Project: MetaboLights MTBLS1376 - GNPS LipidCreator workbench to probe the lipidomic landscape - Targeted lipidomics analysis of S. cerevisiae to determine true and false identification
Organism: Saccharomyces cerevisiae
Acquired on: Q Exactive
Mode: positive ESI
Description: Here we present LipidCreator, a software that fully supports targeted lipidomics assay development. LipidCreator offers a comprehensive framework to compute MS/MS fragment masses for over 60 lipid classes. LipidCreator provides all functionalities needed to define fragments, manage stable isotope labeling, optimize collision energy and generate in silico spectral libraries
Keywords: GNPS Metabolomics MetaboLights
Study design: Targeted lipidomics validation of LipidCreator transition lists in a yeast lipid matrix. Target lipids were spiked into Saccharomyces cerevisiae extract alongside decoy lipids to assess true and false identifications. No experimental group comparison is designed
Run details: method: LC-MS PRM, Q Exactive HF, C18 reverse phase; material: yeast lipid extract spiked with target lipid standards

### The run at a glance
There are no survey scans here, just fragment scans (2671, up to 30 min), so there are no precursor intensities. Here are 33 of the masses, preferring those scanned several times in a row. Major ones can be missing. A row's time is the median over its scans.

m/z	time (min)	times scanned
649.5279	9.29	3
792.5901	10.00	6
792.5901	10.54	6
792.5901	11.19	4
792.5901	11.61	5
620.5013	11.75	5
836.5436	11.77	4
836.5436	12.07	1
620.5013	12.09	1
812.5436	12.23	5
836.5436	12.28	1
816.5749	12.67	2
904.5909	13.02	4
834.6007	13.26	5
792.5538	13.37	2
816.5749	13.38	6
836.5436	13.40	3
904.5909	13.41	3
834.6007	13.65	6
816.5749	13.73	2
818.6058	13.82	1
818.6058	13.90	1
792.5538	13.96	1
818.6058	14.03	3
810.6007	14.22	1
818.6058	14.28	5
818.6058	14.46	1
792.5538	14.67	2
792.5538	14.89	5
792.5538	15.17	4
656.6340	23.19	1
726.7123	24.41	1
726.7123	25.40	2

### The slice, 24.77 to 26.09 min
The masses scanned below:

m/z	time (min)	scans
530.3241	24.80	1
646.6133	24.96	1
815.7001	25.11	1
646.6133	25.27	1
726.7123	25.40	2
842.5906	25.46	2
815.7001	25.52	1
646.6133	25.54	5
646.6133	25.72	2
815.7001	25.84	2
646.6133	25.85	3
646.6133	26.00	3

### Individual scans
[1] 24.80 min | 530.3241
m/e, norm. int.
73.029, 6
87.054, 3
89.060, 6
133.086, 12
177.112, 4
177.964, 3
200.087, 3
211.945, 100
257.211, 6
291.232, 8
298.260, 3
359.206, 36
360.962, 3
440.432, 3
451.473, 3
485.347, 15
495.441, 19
By mass alone: 133.086 C6H13O3+, 89.060 C4H9O2+.

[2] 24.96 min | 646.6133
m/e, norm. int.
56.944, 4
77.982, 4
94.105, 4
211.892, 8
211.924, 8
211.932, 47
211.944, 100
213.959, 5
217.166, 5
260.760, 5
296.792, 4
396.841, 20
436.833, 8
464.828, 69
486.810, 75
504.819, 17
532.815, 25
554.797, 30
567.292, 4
Likely inorganic or metal-containing ion. Estimated probability 0.80.

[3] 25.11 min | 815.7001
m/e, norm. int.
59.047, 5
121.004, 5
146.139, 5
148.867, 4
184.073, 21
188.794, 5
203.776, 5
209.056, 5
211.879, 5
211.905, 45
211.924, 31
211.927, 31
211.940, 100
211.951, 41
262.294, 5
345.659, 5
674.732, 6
Composition C47H96N2O6P+; not identified further. Much of the strong signal is not assigned to this ion.

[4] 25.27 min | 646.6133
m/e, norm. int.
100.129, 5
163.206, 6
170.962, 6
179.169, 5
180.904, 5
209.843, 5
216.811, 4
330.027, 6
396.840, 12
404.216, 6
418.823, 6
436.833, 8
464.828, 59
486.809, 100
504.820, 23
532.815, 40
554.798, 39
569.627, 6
Likely inorganic or metal-containing ion. Estimated probability 0.80.

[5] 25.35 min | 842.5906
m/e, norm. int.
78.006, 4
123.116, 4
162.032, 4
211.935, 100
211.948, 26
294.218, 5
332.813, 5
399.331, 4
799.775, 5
Tentative composition C46H85NO10P+.
Peaks:
  m/z 162.032 C5H9NO3P+
  m/z 123.116 C9H15+

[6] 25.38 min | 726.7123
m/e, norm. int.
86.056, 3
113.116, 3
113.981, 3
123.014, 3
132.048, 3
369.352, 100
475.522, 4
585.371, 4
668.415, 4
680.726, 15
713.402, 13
[M+NH4]+ of CE 22:0, C49H88O2 (rule-based lipid annotation).
Peaks:
  m/z 369.352 C27H45+

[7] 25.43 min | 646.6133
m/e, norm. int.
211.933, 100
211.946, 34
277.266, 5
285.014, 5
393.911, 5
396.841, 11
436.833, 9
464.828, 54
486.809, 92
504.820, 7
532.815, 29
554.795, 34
Likely inorganic or metal-containing ion. Estimated probability 0.80.

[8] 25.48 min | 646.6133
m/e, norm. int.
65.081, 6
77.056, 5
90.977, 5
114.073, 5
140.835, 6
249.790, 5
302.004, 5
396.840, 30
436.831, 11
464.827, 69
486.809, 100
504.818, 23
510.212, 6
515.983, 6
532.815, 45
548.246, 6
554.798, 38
Likely inorganic or metal-containing ion. Estimated probability 0.80.

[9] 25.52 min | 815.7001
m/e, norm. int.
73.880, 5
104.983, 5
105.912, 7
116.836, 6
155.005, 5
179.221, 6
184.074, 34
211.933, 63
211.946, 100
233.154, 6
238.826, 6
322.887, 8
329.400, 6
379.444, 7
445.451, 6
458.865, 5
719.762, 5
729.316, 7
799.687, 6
Tentative composition C47H96N2O6P+. Much of the strong signal is not assigned to this ion.

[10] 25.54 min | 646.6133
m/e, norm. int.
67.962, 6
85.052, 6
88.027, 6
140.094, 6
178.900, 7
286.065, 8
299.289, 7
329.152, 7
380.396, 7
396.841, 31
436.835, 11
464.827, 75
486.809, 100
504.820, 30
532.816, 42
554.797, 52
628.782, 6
Likely inorganic or metal-containing ion. Estimated probability 0.80.

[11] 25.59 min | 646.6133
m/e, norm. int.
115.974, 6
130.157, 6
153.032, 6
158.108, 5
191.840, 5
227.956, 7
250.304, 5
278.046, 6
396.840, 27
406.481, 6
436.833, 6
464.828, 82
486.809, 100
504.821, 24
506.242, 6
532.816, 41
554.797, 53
Likely inorganic or metal-containing ion. Estimated probability 0.80.

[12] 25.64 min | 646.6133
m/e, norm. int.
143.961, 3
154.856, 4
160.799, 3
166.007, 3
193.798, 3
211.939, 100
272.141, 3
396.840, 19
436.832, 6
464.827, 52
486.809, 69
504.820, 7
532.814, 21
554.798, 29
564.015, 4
Likely inorganic or metal-containing ion. Estimated probability 0.80.

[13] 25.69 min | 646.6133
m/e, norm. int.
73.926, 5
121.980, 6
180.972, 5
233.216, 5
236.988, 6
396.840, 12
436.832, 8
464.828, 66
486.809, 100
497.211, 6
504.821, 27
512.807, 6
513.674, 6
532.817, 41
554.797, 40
Likely inorganic or metal-containing ion. Estimated probability 0.80.

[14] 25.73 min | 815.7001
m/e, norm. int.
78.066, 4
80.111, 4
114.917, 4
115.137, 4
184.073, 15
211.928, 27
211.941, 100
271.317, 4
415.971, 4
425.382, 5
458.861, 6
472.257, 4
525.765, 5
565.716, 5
Tentative composition C47H96N2O6P+. Much of the strong signal is not assigned to this ion.

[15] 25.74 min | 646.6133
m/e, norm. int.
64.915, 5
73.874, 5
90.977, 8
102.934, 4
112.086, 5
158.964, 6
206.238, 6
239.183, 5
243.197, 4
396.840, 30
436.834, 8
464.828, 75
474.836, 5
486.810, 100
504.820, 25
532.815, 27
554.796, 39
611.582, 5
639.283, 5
Likely inorganic or metal-containing ion. Estimated probability 0.80.

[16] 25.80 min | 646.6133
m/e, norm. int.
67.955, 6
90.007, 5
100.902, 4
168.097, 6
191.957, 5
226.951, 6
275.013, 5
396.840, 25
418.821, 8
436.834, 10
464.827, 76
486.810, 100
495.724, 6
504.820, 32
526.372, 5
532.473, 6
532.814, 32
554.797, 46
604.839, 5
Likely inorganic or metal-containing ion. Estimated probability 0.80.

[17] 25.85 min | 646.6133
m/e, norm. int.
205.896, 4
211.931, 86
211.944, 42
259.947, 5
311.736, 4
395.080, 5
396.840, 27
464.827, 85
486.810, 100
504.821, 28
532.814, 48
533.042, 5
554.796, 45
Likely inorganic or metal-containing ion. Estimated probability 0.80.

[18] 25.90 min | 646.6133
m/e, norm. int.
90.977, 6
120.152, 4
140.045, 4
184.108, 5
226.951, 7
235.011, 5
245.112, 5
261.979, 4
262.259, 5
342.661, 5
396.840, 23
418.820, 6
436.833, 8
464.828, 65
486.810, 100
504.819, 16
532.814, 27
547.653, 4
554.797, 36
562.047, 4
Likely inorganic or metal-containing ion. Estimated probability 0.80.

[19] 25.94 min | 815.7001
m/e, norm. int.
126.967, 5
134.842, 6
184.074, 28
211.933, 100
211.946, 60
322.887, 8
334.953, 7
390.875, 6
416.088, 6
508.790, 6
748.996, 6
Tentative composition C47H96N2O6P+. Much of the strong signal is not assigned to this ion.

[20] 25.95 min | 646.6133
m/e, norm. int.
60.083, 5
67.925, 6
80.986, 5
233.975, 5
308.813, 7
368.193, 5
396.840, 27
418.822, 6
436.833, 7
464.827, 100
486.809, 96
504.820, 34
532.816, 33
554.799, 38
Likely inorganic or metal-containing ion. Estimated probability 0.80.

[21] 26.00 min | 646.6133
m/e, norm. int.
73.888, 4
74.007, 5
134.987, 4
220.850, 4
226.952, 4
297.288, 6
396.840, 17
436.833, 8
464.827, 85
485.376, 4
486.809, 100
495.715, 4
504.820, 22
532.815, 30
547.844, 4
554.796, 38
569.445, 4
Likely inorganic or metal-containing ion. Estimated probability 0.80.

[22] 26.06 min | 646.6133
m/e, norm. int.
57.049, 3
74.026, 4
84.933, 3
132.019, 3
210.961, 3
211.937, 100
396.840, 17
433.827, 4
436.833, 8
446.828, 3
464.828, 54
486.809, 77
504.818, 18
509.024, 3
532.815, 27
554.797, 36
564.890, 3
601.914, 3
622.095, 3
Likely inorganic or metal-containing ion. Estimated probability 0.80.

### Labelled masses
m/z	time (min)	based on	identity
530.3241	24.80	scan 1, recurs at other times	no label (perhaps background, or a peak's tail)
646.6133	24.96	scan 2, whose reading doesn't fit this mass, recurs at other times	no label (perhaps background, or a peak's tail)
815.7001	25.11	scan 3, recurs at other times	probably C47H96N2O6P+ (the spectrum may be mixed) (perhaps background, or a peak's tail)
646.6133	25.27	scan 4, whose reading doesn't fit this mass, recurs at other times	no label (perhaps background, or a peak's tail)
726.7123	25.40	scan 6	CE 22:0, C49H88O2 [M+NH4]+
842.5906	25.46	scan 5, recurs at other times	tentatively C46H85NO10P+ (perhaps background, or a peak's tail)
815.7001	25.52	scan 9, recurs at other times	tentatively C47H96N2O6P+ (the spectrum may be mixed) (perhaps background, or a peak's tail)
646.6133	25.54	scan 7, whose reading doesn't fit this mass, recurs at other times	no label (perhaps background, or a peak's tail)
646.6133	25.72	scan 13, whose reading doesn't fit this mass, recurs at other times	no label (perhaps background, or a peak's tail)
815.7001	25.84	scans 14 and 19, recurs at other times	tentatively C47H96N2O6P+ (the spectrum may be mixed) (perhaps background, or a peak's tail)
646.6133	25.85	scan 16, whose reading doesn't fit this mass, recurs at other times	no label (perhaps background, or a peak's tail)
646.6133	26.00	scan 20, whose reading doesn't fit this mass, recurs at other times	no label (perhaps background, or a peak's tail)